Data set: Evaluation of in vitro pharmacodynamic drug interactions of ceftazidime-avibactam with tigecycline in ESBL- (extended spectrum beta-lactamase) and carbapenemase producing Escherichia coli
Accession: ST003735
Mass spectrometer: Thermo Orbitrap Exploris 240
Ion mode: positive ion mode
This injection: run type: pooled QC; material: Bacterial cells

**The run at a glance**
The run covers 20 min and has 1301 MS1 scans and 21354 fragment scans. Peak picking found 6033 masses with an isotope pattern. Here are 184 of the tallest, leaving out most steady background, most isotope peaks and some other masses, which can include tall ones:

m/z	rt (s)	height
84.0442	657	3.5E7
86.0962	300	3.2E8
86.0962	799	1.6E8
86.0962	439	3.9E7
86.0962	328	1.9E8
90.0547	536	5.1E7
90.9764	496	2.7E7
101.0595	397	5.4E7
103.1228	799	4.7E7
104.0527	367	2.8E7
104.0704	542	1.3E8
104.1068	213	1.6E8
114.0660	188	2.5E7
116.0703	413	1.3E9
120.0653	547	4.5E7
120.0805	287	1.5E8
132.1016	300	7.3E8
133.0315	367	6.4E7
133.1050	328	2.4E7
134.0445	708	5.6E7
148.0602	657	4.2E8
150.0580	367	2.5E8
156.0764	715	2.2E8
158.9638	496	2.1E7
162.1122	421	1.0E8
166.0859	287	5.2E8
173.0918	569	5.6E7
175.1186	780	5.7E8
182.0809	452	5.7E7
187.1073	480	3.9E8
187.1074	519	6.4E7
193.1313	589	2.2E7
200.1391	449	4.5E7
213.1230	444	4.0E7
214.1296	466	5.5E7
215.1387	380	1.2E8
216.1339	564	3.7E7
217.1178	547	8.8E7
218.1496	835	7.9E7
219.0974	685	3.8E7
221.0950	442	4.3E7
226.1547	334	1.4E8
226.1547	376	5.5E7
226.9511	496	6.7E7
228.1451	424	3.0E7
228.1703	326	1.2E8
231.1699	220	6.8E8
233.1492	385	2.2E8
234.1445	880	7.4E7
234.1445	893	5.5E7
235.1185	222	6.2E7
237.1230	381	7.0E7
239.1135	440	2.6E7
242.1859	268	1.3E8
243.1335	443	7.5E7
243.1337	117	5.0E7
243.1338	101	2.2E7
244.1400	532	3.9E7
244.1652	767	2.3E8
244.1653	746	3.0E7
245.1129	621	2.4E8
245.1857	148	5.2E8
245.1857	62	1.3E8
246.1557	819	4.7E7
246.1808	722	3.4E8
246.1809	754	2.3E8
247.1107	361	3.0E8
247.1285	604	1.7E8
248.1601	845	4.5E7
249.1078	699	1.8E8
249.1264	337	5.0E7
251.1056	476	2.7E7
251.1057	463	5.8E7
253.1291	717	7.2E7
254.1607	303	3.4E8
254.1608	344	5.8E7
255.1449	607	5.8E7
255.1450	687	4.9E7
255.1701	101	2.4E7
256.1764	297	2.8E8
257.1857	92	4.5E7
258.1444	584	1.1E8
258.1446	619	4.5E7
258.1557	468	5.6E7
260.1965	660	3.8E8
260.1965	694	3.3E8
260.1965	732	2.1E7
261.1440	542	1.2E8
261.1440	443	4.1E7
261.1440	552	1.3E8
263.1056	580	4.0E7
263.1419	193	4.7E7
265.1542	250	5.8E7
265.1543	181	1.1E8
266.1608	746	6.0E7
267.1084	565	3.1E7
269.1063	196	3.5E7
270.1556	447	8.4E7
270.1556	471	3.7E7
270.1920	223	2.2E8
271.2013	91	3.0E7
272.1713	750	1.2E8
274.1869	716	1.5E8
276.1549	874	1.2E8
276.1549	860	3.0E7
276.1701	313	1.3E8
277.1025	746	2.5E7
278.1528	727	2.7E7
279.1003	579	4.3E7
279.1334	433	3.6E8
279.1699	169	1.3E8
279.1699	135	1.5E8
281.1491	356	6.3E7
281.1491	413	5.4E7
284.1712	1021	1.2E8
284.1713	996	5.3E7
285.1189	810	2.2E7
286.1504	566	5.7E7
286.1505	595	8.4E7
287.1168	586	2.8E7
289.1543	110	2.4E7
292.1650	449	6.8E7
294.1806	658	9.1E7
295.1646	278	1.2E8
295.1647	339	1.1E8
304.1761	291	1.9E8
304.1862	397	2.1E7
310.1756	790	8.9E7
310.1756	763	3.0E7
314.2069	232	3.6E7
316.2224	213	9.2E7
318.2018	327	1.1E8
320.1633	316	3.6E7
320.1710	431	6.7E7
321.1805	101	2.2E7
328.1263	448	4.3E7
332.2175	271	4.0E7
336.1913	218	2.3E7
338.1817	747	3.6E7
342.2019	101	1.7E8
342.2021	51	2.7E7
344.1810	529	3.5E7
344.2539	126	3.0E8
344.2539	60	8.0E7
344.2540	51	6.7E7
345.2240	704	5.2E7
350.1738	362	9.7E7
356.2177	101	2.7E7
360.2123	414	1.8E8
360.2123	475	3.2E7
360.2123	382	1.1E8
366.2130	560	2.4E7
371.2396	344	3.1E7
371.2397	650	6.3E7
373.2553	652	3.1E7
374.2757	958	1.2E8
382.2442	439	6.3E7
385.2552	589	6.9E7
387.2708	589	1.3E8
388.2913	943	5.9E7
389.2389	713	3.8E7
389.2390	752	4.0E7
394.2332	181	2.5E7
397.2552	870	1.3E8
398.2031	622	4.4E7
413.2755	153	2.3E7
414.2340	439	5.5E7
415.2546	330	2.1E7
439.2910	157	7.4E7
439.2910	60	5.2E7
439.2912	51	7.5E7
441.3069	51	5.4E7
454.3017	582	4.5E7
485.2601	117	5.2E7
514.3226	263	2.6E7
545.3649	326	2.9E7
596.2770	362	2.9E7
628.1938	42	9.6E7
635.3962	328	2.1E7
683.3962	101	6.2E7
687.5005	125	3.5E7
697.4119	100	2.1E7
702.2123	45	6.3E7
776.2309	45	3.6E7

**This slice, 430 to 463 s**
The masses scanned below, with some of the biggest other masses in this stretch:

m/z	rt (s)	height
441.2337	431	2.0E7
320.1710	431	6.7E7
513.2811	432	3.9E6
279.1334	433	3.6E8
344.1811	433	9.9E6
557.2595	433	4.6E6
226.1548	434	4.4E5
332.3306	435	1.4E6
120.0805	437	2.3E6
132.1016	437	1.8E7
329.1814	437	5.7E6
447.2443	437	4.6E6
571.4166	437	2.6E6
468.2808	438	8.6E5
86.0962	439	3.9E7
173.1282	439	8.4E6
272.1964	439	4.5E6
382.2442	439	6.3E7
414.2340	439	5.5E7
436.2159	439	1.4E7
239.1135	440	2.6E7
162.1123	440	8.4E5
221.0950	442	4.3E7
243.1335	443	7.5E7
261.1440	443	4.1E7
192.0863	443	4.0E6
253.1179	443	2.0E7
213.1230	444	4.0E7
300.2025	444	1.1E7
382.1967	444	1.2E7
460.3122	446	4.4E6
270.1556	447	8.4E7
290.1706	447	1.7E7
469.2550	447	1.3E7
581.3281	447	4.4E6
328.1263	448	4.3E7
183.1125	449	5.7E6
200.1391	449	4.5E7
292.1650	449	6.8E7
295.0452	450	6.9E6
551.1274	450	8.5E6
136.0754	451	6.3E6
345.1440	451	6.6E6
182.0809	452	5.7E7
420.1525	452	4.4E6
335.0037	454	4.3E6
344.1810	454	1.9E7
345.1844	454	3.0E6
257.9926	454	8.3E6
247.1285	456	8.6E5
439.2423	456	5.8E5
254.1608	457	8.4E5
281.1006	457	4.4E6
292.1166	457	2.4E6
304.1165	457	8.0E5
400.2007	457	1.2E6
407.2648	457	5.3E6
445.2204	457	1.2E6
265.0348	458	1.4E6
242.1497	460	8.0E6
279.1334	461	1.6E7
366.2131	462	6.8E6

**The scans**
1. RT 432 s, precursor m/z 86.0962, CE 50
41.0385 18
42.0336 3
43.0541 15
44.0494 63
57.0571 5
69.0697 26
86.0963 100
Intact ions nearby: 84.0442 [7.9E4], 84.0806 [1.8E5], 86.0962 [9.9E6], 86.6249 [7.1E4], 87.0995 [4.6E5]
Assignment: The ion is C5H12N+.
Peaks:
m/z 41.0385 C3H5+ (C2H7N lost)
m/z 42.0336 C2H4N+ (C3H8 lost)
m/z 43.0541 C3H7+ (C2H5N lost)
m/z 44.0494 C2H6N+ (C3H6 lost)
m/z 69.0697 C5H9+ (NH3 lost)
m/z 86.0963 C5H12N+ (precursor)

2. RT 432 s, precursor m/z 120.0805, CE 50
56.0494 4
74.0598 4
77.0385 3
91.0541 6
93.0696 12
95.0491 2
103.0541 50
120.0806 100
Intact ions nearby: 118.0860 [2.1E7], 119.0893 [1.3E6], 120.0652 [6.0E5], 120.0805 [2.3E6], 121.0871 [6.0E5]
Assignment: The ion is C8H10N+. May be an in-source fragment.
Peaks:
m/z 56.0494 C3H6N+ (C5H4 lost)
m/z 77.0385 C6H5+ (C2H5N lost)
m/z 91.0541 C7H7+ (CH3N lost)
m/z 93.0696 C7H9+ (HCN lost)
m/z 103.0541 C8H7+ (NH3 lost)
m/z 120.0806 C8H10N+ (precursor)

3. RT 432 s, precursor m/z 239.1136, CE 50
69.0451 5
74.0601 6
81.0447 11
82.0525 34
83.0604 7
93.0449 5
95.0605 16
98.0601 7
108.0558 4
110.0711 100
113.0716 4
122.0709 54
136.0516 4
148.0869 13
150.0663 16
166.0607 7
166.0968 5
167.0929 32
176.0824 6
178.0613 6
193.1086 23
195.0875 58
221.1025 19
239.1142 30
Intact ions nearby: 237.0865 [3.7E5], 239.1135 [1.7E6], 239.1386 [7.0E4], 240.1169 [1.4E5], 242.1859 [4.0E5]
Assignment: Ion C10H15N4O3+, likely [M+H]+ of C10H14N4O3; structure open. Class: Carboxylic acids and derivatives.
Peaks:
m/z 69.0451 C3H5N2+
m/z 74.0601 C3H8NO+
m/z 81.0447 C4H5N2+
m/z 83.0604 C4H7N2+
m/z 93.0449 C5H5N2+
m/z 95.0605 C5H7N2+
m/z 98.0601 C5H8NO+
m/z 108.0558 C5H6N3+
m/z 110.0711 C5H8N3+
m/z 113.0716 C5H9N2O+
m/z 122.0709 C6H8N3+
m/z 148.0869 C8H10N3+ (C2H5NO3 lost)
m/z 150.0663 C7H8N3O+ (C3H7NO2 lost)
m/z 166.0607 C7H8N3O2+ (C3H7NO lost)
m/z 166.0968 C8H12N3O+ (C2H3NO2 lost)
m/z 167.0929 C7H11N4O+ (C3H4O2 lost)
m/z 176.0824 C9H10N3O+ (CH5NO2 lost)
m/z 178.0613 C8H8N3O2+ (C2H7NO lost)
m/z 193.1086 C9H13N4O+ (CH2O2 lost)
m/z 195.0875 C8H11N4O2+ (C2H4O lost)
m/z 221.1025 C10H13N4O2+ (H2O lost)
m/z 239.1142 C10H15N4O3+ (precursor)
Possible structures (probability):
CC(O)C1NC(=O)C(Cc2cnc[nH]2)NC1=O as [M+H]+ (in silico) 0.13
Thr-His, CC(O)C(N)C(=O)NC(Cc1cnc[nH]1)C(=O)O as [M+H-H2O]+ 0.10
something else 0.77

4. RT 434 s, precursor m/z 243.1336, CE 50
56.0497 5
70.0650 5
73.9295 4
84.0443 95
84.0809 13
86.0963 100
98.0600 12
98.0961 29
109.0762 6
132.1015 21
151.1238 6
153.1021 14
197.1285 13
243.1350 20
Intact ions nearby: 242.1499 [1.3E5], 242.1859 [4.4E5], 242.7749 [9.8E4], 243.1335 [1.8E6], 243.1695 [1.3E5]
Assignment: The ion is C11H19N2O4+.
Peaks:
m/z 56.0497 C3H6N+
m/z 70.0650 C4H8N+
m/z 84.0443 C4H6NO+
m/z 84.0809 C5H10N+
m/z 86.0963 C5H12N+
m/z 98.0600 C5H8NO+
m/z 98.0961 C6H12N+
m/z 109.0762 C6H9N2+
m/z 132.1015 C6H14NO2+
m/z 151.1238 C9H15N2+ (C2H4O4 lost)
m/z 153.1021 C8H13N2O+ (C3H6O3 lost)
m/z 197.1285 C10H17N2O2+ (CH2O2 lost)
m/z 243.1350 C11H19N2O4+ (precursor)

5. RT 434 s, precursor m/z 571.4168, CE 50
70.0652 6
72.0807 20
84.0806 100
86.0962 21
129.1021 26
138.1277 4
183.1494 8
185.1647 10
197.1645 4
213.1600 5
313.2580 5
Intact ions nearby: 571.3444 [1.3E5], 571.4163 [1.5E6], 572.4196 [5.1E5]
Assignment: Ion C28H55N6O6+, likely [M+H]+ of C28H54N6O6; structure open.
Peaks:
m/z 70.0652 C4H8N+
m/z 72.0807 C4H10N+
m/z 84.0806 C5H10N+
m/z 86.0962 C5H12N+
m/z 129.1021 C6H13N2O+
m/z 138.1277 C9H16N+
m/z 183.1494 C10H19N2O+
m/z 185.1647 C10H21N2O+
m/z 197.1645 C11H21N2O+
m/z 213.1600 C11H21N2O2+

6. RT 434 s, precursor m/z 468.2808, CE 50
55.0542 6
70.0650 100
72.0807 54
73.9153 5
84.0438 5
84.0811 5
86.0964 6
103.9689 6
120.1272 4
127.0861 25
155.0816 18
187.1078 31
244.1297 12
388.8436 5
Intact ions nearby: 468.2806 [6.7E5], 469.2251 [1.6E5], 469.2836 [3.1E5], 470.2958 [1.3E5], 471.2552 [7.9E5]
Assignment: Ion C22H38N5O6+, likely [M+H]+ of C22H37N5O6; structure open.
Peaks:
m/z 55.0542 C4H7+
m/z 70.0650 C4H8N+
m/z 72.0807 C4H10N+
m/z 84.0438 C4H6NO+
m/z 84.0811 C5H10N+
m/z 86.0964 C5H12N+
m/z 127.0861 C6H11N2O+
m/z 155.0816 C7H11N2O2+
m/z 187.1078 C8H15N2O3+
m/z 244.1297 C10H18N3O4+

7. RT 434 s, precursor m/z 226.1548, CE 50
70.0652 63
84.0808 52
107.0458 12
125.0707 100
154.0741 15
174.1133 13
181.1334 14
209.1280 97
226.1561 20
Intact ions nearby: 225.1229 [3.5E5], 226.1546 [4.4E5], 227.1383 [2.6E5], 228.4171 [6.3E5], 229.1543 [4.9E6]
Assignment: Ion C11H20N3O2+, likely [M+H]+ of C11H19N3O2; structure open.
Peaks:
m/z 70.0652 C4H8N+
m/z 84.0808 C5H10N+
m/z 125.0707 C6H9N2O+
m/z 154.0741 C7H10N2O2+•
m/z 181.1334 C10H17N2O+ (CH3NO lost)
m/z 209.1280 C11H17N2O2+ (NH3 lost)
m/z 226.1561 C11H20N3O2+ (precursor)

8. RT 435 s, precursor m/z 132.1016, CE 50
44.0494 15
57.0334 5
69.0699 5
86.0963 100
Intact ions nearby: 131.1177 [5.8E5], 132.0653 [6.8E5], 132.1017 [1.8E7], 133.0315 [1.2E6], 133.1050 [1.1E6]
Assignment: [M+H]+ of C6H13NO2. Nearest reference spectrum Leucine, CC(C)CC(N)C(=O)O; the fit is partial, so an isomer is as likely. Could also be Norleucine (CCCCC(N)C(=O)O).
Peaks:
m/z 44.0494 C2H6N+ (C4H8O2 lost)
m/z 69.0699 C5H9+ (CH5NO2 lost)
m/z 86.0963 C5H12N+ (CH2O2 lost)

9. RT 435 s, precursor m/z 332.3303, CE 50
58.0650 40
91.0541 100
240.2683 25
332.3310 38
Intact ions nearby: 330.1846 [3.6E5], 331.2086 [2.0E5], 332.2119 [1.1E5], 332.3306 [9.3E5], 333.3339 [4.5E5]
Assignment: The ion is C23H42N+.
Peaks:
m/z 58.0650 C3H8N+
m/z 91.0541 C7H7+
m/z 240.2683 C16H34N+ (C7H8 lost)
m/z 332.3310 C23H42N+ (precursor)

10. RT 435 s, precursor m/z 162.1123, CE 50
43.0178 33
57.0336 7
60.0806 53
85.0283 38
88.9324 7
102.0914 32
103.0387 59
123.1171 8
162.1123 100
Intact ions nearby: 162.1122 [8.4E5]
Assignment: The ion is C7H16NO3+. Class: Organonitrogen compounds.
Peaks:
m/z 43.0178 C2H3O+
m/z 57.0336 C3H5O+
m/z 60.0806 C3H10N+
m/z 85.0283 C4H5O2+
m/z 102.0914 C5H12NO+ (C2H4O2 lost)
m/z 103.0387 C4H7O3+ (C3H9N lost)
m/z 162.1123 C7H16NO3+ (precursor)

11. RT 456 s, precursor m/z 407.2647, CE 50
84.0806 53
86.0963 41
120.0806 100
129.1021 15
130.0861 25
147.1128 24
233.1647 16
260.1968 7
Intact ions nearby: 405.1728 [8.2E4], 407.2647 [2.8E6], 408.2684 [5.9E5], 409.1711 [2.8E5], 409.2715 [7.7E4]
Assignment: [M+H]+ of C21H34N4O4; a weak lead is phenylalanylleucyllysine, CC(C)CC(NC(=O)C(N)Cc1ccccc1)C(=O)NC(CCCCN)C(=O)O or something close to it. Class: Polypeptides.
Peaks:
m/z 84.0806 C5H10N+
m/z 86.0963 C5H12N+
m/z 120.0806 C8H10N+
m/z 129.1021 C6H13N2O+
m/z 130.0861 C6H12NO2+
m/z 147.1128 C6H15N2O2+
m/z 233.1647 C14H21N2O+
m/z 260.1968 C12H26N3O3+

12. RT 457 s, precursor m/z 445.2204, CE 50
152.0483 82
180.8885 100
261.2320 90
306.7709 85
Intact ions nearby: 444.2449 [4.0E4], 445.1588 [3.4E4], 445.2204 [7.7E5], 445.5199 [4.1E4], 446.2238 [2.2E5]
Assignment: Elutes with scan 11, and together they fit one molecule, C21H34N4O4, as [M+H]+ there and [M+K]+ here. The ion is then C21H34KN4O4+.

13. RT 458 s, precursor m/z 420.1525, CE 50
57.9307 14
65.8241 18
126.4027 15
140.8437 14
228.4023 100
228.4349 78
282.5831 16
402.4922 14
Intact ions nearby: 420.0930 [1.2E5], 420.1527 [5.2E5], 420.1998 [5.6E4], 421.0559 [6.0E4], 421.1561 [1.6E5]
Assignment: The ion is C18H27KN3O6+. Another ion of the same compound would help confirm this. Much of the strong signal is not assigned to this ion.

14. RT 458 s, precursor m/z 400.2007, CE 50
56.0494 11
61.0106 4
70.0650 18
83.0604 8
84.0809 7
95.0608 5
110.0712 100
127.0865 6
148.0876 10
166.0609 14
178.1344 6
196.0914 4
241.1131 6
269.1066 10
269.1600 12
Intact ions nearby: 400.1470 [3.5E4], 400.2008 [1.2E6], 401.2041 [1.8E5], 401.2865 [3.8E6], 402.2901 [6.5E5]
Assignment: Ion C17H30N5O4S+, likely [M+H]+ of C17H29N5O4S; structure open.
Peaks:
m/z 56.0494 C3H6N+
m/z 61.0106 C2H5S+
m/z 70.0650 C4H8N+
m/z 83.0604 C4H7N2+
m/z 84.0809 C5H10N+
m/z 95.0608 C5H7N2+
m/z 110.0712 C5H8N3+
m/z 127.0865 C6H11N2O+
m/z 148.0876 C8H10N3+
m/z 166.0609 C7H8N3O2+
m/z 178.1344 C10H16N3+
m/z 269.1066 C11H17N4O2S+
m/z 269.1600 C12H21N4O3+
Possible structures for C17H29N5O4S [M+H]+ (probability):
CCC(C)C(NC(=O)C(Cc1cnc[nH]1)NC(=O)C(N)CCSC)C(=O)O 0.07
CSCCC(N)C(=O)NC(Cc1cnc[nH]1)C(=O)NC(CC(C)C)C(=O)O 0.06
something else 0.87

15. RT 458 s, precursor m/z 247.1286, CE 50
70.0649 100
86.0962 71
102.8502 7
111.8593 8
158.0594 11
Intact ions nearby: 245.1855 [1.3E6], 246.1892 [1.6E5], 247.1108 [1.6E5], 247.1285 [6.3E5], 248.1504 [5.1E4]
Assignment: Best ion formula, uncertain: C10H19N2O5+.
Peaks:
m/z 70.0649 C4H8N+
m/z 86.0962 C5H12N+
m/z 158.0594 C10H8NO+
Possible structures for C10H18N2O5 [M+H]+ (probability):
beta-Asp-Ile, CCC(C)C(NC(=O)CC(N)C(=O)O)C(=O)O 0.28
something else 0.72

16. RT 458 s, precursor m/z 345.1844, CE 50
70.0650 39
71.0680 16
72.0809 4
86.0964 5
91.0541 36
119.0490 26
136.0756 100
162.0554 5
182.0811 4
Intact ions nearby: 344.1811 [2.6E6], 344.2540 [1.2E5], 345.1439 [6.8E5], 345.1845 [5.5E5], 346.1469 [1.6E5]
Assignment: Ion C15H26N3O6+, likely [M+H]+ of C15H25N3O6; structure open. What was isolated is the M+1 isotope of that ion. The spectrum may be mixed.

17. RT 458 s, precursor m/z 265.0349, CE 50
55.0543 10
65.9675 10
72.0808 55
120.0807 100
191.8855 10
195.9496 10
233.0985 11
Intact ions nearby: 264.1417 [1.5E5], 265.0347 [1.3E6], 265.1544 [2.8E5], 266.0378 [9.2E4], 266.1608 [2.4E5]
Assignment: Low-mass fragments fit 55.0543 C4H7+.

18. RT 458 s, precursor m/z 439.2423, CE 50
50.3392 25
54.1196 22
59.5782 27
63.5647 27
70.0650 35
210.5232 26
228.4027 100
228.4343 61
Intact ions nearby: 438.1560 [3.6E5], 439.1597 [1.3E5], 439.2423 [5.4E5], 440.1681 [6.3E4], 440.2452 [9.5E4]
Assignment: The ion is C18H36KN6O4+. Another ion of the same compound would help confirm this. Much of the strong signal is not assigned to this ion.

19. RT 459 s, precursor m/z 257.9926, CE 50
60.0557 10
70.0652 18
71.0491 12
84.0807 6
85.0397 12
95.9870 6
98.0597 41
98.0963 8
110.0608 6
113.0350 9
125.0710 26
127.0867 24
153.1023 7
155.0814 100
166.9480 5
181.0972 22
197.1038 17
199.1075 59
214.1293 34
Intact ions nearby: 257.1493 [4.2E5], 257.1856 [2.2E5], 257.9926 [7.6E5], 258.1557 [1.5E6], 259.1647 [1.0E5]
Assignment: No confident match or formula. The spectrum may be mixed.

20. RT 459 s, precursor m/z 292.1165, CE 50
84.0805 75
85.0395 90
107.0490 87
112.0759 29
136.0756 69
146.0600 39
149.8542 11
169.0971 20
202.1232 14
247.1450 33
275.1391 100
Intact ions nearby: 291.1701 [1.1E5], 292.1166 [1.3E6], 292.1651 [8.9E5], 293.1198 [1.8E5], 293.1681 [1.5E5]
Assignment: Precursor loses C6H10O4 to 146.0600. Low-mass fragments fit 169.0971 C8H13N2O2+, 136.0756 C8H10NO+, 112.0759 C6H10NO+, 107.0490 C7H7O+, 85.0395 C3H5N2O+, 84.0805 C5H10N+. Possible markers: 136.0756 (tyrosine immonium), 84.0805 (lysine or pipecolate immonium).

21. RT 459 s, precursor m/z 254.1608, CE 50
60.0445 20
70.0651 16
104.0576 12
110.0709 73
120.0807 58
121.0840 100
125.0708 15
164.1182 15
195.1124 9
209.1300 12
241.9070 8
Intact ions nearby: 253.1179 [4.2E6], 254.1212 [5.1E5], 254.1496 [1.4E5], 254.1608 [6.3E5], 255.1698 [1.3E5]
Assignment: Best ion formula, uncertain: C11H20N5O2+. The call may need more than this one scan. The spectrum may be mixed.
Peaks:
m/z 60.0445 C2H6NO+
m/z 70.0651 C4H8N+
m/z 110.0709 C5H8N3+
m/z 120.0807 C8H10N+
m/z 125.0708 C6H9N2O+
m/z 164.1182 C9H14N3+ (C2H6N2O2 lost)
m/z 195.1124 C10H15N2O2+ (CH5N3 lost)
Possible structures for C11H19N5O2 [M+H]+ (probability):
Verpacamide A, NC(N)=NCCCC1NC(=O)C2CCCN2C1=O 0.41
something else 0.59

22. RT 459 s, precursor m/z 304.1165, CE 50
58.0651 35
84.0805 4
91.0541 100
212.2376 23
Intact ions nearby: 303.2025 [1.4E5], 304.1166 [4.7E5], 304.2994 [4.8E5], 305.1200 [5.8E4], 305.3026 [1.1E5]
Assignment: Low-mass fragments fit 91.0541 C7H7+, 58.0651 C3H8N+. Possible markers: 91.0541 (benzyl or tropylium). The spectrum may be mixed.

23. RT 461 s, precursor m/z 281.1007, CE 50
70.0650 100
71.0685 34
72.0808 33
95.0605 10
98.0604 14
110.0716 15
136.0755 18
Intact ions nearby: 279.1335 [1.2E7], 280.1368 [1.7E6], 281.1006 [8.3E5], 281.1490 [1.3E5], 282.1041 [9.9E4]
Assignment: Ion C13H14N4NaO2+, likely [M+Na]+ of C13H14N4O2; structure open. This scan alone may not settle the call.
Peaks:
m/z 70.0650 C4H8N+
m/z 72.0808 C4H10N+
m/z 95.0605 C5H7N2+
m/z 98.0604 C5H8NO+
m/z 110.0716 C5H8N3+
m/z 136.0755 C8H10NO+
Possible structures for C13H14N4O2 [M+Na]+ (probability):
1-[2-(dimethylamino)ethyl]chromeno[3,4-d]triazol-4-one, CN(C)CCn1nnc2c(=O)oc3ccccc3c21 0.34
something else 0.66

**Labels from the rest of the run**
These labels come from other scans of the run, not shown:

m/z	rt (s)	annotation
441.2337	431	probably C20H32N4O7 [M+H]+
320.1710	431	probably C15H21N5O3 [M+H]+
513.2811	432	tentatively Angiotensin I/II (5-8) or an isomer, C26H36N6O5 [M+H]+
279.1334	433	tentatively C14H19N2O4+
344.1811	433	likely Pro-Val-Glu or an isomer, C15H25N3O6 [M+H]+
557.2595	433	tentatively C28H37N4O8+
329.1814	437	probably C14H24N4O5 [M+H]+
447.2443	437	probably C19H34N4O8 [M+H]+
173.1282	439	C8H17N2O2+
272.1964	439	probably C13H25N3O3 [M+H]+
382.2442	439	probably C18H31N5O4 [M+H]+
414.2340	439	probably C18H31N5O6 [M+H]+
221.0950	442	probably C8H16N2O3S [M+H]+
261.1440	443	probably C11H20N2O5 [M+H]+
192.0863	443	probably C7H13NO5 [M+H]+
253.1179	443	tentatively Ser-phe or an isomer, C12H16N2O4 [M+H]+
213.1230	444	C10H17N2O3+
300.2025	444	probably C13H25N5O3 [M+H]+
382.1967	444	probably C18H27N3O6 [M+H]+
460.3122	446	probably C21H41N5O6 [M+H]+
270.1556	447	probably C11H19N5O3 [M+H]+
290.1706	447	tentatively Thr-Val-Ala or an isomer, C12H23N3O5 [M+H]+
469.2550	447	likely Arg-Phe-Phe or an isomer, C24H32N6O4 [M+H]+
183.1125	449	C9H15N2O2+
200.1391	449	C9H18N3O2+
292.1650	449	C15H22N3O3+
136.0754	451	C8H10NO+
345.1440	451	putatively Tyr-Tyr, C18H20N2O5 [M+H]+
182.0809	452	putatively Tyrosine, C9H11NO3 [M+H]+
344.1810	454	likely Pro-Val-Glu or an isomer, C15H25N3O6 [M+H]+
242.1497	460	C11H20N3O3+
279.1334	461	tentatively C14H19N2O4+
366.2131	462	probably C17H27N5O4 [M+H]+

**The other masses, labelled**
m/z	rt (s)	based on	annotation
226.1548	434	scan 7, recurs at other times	probably C11H19N3O2 [M+H]+ (perhaps background, or a peak's tail)
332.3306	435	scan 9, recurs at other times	C23H42N+ (perhaps background, or a peak's tail)
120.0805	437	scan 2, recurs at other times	C8H10N+ (perhaps background, or a peak's tail)
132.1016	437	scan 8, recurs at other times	tentatively Leucine or an isomer, C6H13NO2 [M+H]+ (perhaps background, or a peak's tail)
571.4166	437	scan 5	probably C28H54N6O6 [M+H]+
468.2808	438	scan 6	probably C22H37N5O6 [M+H]+
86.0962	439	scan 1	C5H12N+
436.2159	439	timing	probably [M+Na]+ of the molecule that gives 414.2340 (C18H31N5O6)
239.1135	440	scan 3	probably C10H14N4O3 [M+H]+
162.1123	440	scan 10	C7H16NO3+
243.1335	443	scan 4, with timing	probably [M+H-H2O]+ of the molecule that gives 261.1440 (C11H20N2O5)
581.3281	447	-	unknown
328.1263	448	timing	probably [M+K]+ of the molecule that gives 290.1706 (tentatively Thr-Val-Ala or an isomer)
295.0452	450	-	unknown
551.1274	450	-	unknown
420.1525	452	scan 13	probably C18H27KN3O6+ (the spectrum may be mixed)
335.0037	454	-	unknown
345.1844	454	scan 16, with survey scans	probably an isotope peak of 344.1810
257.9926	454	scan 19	unknown
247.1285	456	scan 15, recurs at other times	tentatively C10H19N2O5+ (perhaps background, or a peak's tail)
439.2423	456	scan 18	probably C18H36KN6O4+ (the spectrum may be mixed)
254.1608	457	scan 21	tentatively C11H20N5O2+ (the spectrum may be mixed)
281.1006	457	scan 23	probably C13H14N4O2 [M+Na]+
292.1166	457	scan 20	unknown
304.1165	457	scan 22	unknown
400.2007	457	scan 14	probably C17H29N5O4S [M+H]+
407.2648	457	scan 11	tentatively phenylalanylleucyllysine or an isomer, C21H34N4O4 [M+H]+
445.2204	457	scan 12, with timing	probably [M+K]+ of the molecule that gives 407.2648 (tentatively phenylalanylleucyllysine or an isomer)
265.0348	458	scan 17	unknown

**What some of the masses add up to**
- At 439 s, 2 masses probably come from one molecule, C18H31N5O6: 414.2340 [M+H]+ and 436.2159 [M+Na]+.
- At 443 s, 2 masses probably come from one molecule, C11H20N2O5: 261.1440 [M+H]+ and 243.1335 [M+H-H2O]+.
- At 447 s, 2 masses probably come from one molecule, tentatively Thr-Val-Ala or an isomer (C12H23N3O5): 290.1706 [M+H]+ and 328.1263 [M+K]+.
- At 457 s, 2 masses probably come from one molecule, tentatively phenylalanylleucyllysine or an isomer (C21H34N4O4): 407.2648 [M+H]+ and 445.2204 [M+K]+.